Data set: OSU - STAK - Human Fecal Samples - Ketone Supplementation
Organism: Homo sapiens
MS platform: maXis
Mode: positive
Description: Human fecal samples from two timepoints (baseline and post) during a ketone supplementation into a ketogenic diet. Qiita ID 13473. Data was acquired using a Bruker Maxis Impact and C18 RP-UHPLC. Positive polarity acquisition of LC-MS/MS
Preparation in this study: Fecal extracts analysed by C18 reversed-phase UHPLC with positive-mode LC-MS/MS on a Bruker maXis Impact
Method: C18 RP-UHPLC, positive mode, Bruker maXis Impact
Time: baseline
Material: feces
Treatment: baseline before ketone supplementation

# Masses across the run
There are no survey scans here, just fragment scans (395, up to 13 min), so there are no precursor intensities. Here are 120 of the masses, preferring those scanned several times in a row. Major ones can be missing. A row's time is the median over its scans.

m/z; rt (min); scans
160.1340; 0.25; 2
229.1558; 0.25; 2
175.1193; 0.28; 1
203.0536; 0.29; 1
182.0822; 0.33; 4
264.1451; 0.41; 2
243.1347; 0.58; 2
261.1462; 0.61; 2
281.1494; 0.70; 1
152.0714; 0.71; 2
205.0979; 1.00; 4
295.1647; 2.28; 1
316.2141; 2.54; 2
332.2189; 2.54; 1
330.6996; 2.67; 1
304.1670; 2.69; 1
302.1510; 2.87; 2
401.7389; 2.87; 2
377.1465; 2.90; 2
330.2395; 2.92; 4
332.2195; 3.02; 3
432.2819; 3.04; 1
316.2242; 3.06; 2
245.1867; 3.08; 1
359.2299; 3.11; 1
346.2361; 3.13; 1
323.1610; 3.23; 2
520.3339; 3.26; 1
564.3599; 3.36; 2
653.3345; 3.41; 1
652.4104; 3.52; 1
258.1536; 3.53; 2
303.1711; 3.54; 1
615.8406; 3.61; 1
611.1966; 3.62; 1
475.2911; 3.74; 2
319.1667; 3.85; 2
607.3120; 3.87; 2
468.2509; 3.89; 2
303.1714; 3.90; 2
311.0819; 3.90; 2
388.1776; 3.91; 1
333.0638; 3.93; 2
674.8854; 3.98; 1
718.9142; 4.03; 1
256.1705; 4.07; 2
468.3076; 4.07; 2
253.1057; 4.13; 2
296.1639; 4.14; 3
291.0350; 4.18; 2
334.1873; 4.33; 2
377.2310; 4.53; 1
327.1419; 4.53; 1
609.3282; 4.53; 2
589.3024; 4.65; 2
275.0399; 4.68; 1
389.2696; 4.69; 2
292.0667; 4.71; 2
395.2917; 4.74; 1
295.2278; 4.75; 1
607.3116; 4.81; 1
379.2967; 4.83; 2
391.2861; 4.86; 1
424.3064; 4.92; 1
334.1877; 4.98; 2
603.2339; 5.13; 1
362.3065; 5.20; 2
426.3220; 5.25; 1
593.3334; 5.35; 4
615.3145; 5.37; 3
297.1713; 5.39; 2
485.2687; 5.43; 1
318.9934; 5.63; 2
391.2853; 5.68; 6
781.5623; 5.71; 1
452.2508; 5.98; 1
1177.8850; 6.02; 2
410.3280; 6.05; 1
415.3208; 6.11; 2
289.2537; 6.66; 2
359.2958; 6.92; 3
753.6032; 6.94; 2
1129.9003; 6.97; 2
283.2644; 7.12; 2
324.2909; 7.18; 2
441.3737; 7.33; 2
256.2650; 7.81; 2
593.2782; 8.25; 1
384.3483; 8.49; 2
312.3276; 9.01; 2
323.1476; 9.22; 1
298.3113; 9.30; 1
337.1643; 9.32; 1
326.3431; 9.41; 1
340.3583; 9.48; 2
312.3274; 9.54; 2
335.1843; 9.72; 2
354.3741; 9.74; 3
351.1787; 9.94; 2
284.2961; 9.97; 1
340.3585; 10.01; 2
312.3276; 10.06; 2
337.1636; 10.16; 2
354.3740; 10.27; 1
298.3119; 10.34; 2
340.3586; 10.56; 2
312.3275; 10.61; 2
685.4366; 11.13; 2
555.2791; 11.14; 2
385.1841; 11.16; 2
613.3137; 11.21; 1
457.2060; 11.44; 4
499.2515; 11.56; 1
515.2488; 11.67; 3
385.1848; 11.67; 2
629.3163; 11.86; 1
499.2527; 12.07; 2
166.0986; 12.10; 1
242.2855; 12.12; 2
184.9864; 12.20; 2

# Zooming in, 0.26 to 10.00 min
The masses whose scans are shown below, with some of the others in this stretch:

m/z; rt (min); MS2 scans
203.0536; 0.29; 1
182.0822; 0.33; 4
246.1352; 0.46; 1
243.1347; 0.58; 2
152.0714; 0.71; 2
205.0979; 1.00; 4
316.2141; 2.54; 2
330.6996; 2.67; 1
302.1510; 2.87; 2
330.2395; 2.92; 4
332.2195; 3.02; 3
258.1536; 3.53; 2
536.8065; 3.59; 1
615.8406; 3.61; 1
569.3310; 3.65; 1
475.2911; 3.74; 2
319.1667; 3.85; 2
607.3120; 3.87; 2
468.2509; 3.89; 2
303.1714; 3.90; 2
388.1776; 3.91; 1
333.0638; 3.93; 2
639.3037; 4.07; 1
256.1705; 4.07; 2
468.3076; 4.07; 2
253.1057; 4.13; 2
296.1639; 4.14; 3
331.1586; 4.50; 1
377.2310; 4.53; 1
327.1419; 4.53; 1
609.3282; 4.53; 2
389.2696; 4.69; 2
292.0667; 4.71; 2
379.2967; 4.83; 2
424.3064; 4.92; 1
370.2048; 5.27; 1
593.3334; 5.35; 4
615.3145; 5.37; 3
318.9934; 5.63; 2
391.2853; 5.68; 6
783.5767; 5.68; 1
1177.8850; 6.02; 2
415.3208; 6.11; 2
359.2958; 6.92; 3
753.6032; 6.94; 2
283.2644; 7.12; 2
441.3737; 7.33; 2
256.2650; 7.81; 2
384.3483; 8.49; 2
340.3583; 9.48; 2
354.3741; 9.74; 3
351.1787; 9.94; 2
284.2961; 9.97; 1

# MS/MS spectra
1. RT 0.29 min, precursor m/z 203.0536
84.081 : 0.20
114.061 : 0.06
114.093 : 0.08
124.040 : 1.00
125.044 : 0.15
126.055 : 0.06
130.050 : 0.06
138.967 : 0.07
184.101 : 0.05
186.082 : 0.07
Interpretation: No annotation.

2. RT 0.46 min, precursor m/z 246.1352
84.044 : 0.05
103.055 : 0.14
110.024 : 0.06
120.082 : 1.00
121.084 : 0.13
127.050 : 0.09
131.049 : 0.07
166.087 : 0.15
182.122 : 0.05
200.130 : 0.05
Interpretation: Tentative composition C11H20NO5+. This ion alone may not settle the call. Confidence 0.58.
Fragment ions: 200.130 C10H18NO3+ loss of CH2O2; 166.087 C9H12NO2+; 131.049 C9H7O+; 120.082 C8H10N+; 110.024 C5H4NO2+; 103.055 C8H7+; 84.044 C4H6NO+

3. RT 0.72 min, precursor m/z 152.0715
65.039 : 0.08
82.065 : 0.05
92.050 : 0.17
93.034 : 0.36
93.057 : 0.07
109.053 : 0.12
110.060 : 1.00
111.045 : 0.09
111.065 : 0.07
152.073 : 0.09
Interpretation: Likely Acetaminophen, CC(=O)Nc1ccc(O)cc1 (C8H9NO2, [M+H]+). Confidence 0.89.
Structure candidates for C8H9NO2 [M+H]+, most likely first: Acetaminophen, CC(=O)Nc1ccc(O)cc1 (89%); none of these (11%)
Fragment ions: 152.073 C8H10NO2+ precursor; 111.045 C6H7O2+ loss of C2H3N; 110.060 C6H8NO+ loss of C2H2O; 93.034 C6H5O+ (*c1ccc(O)cc1); 92.050 C6H6N+ loss of C2H4O2; 82.065 C5H8N+ loss of C3H2O2; 65.039 C5H5+ loss of C3H5NO2

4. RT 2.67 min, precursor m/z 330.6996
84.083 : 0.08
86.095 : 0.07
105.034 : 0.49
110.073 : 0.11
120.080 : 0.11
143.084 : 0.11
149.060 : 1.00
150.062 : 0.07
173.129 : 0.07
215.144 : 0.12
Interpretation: Small ions: 86.095 C5H12N+, 84.083 C5H10N+.

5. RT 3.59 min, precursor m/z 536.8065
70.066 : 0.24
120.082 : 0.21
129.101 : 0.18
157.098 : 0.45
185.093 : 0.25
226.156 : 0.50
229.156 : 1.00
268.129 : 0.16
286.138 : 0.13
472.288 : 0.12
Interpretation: Small ions: 70.066 C4H8N+. Commonly read as 70.066 (proline immonium), though other structures fit.

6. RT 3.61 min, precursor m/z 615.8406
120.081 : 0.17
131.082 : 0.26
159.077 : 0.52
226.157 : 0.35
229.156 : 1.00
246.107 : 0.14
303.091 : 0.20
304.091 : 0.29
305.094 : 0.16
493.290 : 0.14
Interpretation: No annotation.

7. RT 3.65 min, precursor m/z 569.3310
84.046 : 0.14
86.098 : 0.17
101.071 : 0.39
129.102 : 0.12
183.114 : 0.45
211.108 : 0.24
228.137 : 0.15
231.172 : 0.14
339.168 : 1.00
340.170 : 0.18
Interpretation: Ion C26H45N6O8+, likely [M+H]+ of C26H44N6O8; structure open. Confidence 0.87.
Structure candidates for C26H44N6O8 [M+H]+, most likely first: CCC(C)C(NC(=O)C(CCC(N)=O)NC(=O)C(NC(=O)C1CCC(=O)N1)C(C)C)C(=O)NC(C(=O)O)C(C)C (in silico) (6%); CC(C)CC(NC(=O)C(CCC(N)=O)NC(=O)C(NC(=O)C1CCC(=O)N1)C(C)C)C(=O)NC(C(=O)O)C(C)C (in silico) (5%); none of these (89%)
Fragment ions: 339.168 C15H23N4O5+; 231.172 C11H23N2O3+; 211.108 C10H15N2O3+; 183.114 C9H15N2O2+; 101.071 C4H9N2O+; 86.098 C5H12N+; 84.046 C4H6NO+

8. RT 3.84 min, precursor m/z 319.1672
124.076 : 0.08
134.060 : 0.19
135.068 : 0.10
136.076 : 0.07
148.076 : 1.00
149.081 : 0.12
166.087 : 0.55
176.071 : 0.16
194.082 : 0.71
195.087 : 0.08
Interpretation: Ion C17H23N2O4+, likely [M+H]+ of C17H22N2O4; structure open. Confidence 0.88.
Fragment ions: 194.082 C10H12NO3+; 176.071 C10H10NO2+; 166.087 C9H12NO2+; 148.076 C9H10NO+; 136.076 C8H10NO+; 134.060 C8H8NO+; 124.076 C7H10NO+

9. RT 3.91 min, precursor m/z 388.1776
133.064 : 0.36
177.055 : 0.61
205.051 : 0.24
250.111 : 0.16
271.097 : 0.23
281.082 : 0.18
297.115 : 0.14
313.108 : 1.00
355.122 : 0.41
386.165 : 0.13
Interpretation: Composition C21H26NO6+; not identified further. This scan alone may not settle the call. Confidence 0.94.
Fragment ions: 313.108 C18H17O5+ loss of C3H9NO; 297.115 C18H17O4+ loss of C3H9NO2; 271.097 C16H15O4+; 205.051 C11H9O4+; 177.055 C10H9O3+; 133.064 C9H9O+

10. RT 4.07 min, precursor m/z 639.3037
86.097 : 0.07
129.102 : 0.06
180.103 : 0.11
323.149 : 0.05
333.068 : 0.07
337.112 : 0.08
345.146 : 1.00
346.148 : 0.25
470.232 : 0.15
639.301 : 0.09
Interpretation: Ion C33H43N4O9+, likely [M+H]+ of C33H42N4O9; structure open. Confidence 0.71. Class: Tetrapyrroles and derivatives.
Fragment ions: 639.301 C33H43N4O9+ precursor; 345.146 C18H21N2O5+; 180.103 C10H14NO2+; 129.102 C6H13N2O+; 86.097 C5H12N+

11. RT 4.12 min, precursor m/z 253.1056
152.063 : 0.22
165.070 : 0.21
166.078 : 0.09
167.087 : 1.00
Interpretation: Formula candidates: C17H17S+ 0.62. If right, neutral C17H16S, [M+H]+. If C17H17S+: fragments: 167.087 C13H11+, 165.070 C13H9+.

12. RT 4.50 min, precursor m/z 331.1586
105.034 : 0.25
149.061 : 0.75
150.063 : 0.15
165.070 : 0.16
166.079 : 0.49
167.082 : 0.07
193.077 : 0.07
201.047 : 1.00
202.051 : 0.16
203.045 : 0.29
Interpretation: [M+H]+ of C19H23ClN2O; best candidate, uncertain: 2-[4-[(4-chlorophenyl)-phenylmethyl]piperazin-1-yl]ethanol, OCCN1CCN(C(c2ccccc2)c2ccc(Cl)cc2)CC1. Confidence 0.60.
Structure candidates for C19H23ClN2O [M+H]+, most likely first: 2-[4-[(4-chlorophenyl)-phenylmethyl]piperazin-1-yl]ethanol, OCCN1CCN(C(c2ccccc2)c2ccc(Cl)cc2)CC1 (60%); none of these (40%)
Fragment ions: 201.047 C13H10Cl+; 193.077 C12H14Cl+; 165.070 C13H9+; 105.034 C7H5O+

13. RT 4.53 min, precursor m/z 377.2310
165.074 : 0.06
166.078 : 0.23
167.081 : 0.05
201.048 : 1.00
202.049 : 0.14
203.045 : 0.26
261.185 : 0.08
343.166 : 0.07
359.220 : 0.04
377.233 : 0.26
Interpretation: Tentative composition C20H34NaO5+. This scan alone may not settle the call. Some main peaks are unassigned, so the spectrum may be mixed.

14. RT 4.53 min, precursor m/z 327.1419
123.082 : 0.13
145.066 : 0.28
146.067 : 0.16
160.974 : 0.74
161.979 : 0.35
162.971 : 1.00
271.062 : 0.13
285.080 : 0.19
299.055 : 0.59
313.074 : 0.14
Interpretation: Tentative composition C14H24NaO7+. The call may need more than this one scan. Some main peaks are unassigned, so the spectrum may be mixed.

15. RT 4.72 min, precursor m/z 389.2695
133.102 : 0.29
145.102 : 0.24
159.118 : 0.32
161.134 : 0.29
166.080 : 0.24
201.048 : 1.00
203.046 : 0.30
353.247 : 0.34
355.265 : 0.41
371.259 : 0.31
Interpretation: Composition C24H37O4+; not identified further. Confidence 0.92. Class: Steroids and steroid derivatives.
Fragment ions: 371.259 C24H35O3+ loss of H2O; 353.247 C24H33O2+ loss of 2 H2O; 161.134 C12H17+; 159.118 C12H15+; 145.102 C11H13+; 133.102 C10H13+

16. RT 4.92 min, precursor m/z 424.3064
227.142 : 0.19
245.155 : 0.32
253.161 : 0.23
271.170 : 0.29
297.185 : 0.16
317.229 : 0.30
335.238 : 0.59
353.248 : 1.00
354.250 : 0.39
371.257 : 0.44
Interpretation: [M+NH4]+ of C24H38O5; best candidate, uncertain: 7-Ketodeoxycholic acid, CC(CCC(=O)O)C1CCC2C3C(=O)CC4CC(O)CCC4(C)C3CC(O)C12C. Confidence 0.65.
Structure candidates for C24H38O5 [M+NH4]+, most likely first: 7-Ketodeoxycholic acid, CC(CCC(=O)O)C1CCC2C3C(=O)CC4CC(O)CCC4(C)C3CC(O)C12C (65%); none of these (35%)
Fragment ions: 371.257 C24H35O3+ loss of 2 H2O + NH3; 353.248 C24H33O2+; 335.238 C24H31O+; 227.142 C16H19O+

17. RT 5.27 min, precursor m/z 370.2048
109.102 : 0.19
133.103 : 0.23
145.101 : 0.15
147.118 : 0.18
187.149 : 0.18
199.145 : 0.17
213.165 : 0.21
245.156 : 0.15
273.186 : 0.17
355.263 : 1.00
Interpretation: Composition C19H32NO4S+; not identified further. This scan alone may not settle the call. Confidence 0.91.
Fragment ions: 273.186 C18H25O2+; 213.165 C16H21+; 187.149 C14H19+; 147.118 C11H15+; 145.101 C11H13+; 133.103 C10H13+; 109.102 C8H13+

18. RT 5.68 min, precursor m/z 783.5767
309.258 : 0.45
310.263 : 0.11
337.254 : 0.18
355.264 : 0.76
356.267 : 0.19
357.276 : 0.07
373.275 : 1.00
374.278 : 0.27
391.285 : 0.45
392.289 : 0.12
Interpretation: [M+H]+ of C48H78O8; a weak lead is CC(CCC(=O)O)C1CCC2C3C(O)CC4CC(OC(=O)CCC(C)C5CCC6C7C(O)CC8CC(O)CCC8(C)C7CC(O)C56C)CCC4(C)C3CCC12C or something close to it. This scan alone may not settle the call. Confidence 0.51.
Structure candidates for C48H78O8 [M+H]+, most likely first: CC(CCC(=O)O)C1CCC2C3C(O)CC4CC(OC(=O)CCC(C)C5CCC6C7C(O)CC8CC(O)CCC8(C)C7CC(O)C56C)CCC4(C)C3CCC12C (27%); CC(CCC(=O)OC1CCC2(C)C(C1)CC(O)C1C2CC(O)C2(C)C(C(C)CCC(=O)O)CCC12)C1CCC2C3CCC4CC(O)CCC4(C)C3CC(O)C12C (7%); CC(CCC(=O)OC1CCC2(C)C(C1)CC(O)C1C2CC(O)C2(C)C(C(C)CCC(=O)O)CCC12)C1CCC2C3C(O)CC4CC(O)CCC4(C)C3CCC12C (5%); none of these (61%)
Fragment ions: 391.285 C24H39O4+; 373.275 C24H37O3+; 355.264 C24H35O2+; 337.254 C24H33O+; 309.258 C23H33+

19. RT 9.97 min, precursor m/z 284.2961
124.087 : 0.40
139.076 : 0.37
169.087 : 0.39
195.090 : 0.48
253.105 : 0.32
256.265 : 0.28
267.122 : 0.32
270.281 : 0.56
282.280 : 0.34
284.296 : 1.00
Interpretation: Tentative composition C18H38NO+. Some main peaks are unassigned, so the spectrum may be mixed.

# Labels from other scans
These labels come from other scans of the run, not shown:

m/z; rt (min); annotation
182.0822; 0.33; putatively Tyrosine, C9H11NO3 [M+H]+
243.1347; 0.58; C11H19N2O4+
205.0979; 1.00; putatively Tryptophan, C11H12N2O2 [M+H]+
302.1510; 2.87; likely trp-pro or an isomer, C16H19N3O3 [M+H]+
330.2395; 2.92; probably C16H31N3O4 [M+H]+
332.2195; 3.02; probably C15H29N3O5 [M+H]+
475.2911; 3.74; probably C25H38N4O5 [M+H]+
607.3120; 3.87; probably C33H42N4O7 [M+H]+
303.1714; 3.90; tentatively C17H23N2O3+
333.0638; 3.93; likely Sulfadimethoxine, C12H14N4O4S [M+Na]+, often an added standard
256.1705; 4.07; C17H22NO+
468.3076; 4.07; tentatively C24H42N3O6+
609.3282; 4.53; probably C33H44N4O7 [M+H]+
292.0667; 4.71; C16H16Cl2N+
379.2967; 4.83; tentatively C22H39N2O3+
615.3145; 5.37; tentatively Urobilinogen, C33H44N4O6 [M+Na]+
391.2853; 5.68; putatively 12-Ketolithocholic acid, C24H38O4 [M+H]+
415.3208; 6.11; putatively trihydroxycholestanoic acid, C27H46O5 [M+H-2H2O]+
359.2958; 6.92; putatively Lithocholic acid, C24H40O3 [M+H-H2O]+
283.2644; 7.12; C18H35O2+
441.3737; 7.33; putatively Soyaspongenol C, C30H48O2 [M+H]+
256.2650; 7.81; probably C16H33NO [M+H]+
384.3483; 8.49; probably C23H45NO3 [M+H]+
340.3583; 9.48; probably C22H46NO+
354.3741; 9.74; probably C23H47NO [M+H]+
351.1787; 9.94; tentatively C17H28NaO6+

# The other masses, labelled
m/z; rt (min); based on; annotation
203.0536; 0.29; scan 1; unknown
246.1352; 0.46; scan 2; tentatively C11H20NO5+
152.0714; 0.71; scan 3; likely Acetaminophen, C8H9NO2 [M+H]+
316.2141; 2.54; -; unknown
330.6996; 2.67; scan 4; unknown
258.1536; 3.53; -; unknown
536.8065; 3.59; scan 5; unknown
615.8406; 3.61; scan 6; unknown
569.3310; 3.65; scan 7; probably C26H44N6O8 [M+H]+
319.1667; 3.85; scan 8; probably C17H22N2O4 [M+H]+
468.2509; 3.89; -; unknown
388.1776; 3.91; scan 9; probably C21H26NO6+
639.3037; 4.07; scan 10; probably C33H42N4O9 [M+H]+
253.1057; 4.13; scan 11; unknown
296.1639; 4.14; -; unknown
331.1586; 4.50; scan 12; tentatively 2-[4-[(4-chlorophenyl)-phenylmethyl]piperazin-1-yl]ethanol, C19H23ClN2O [M+H]+
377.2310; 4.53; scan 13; tentatively C20H34NaO5+ (the spectrum may be mixed)
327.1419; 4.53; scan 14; tentatively C14H24NaO7+ (the spectrum may be mixed)
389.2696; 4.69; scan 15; C24H37O4+
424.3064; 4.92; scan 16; tentatively 7-Ketodeoxycholic acid, C24H38O5 [M+NH4]+
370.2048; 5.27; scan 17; probably C19H32NO4S+
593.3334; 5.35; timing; probably [M+H]+ of the molecule that gives 615.3145 (tentatively Urobilinogen)
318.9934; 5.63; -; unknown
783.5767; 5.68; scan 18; tentatively CC(CCC(=O)O)C1CCC2C3C(O)CC4CC(OC(=O)CCC(C)C5CCC6C7C(O)CC8CC(O)CCC8(C)C7CC(O)C56C)CCC4(C)C3CCC12C or an isomer, C48H78O8 [M+H]+
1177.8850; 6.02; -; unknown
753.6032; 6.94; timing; probably [2M+H]+ of the molecule that gives 359.2958 (putatively Lithocholic acid)
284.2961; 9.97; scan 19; tentatively C18H38NO+ (the spectrum may be mixed)

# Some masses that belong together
- At 5.37 min, 2 masses probably come from one molecule, tentatively Urobilinogen (C33H44N4O6): 615.3145 [M+Na]+ and 593.3334 [M+H]+.
- At 6.92 min, 2 masses probably come from one molecule, putatively Lithocholic acid (C24H40O3): 359.2958 [M+H-H2O]+ and 753.6032 [2M+H]+.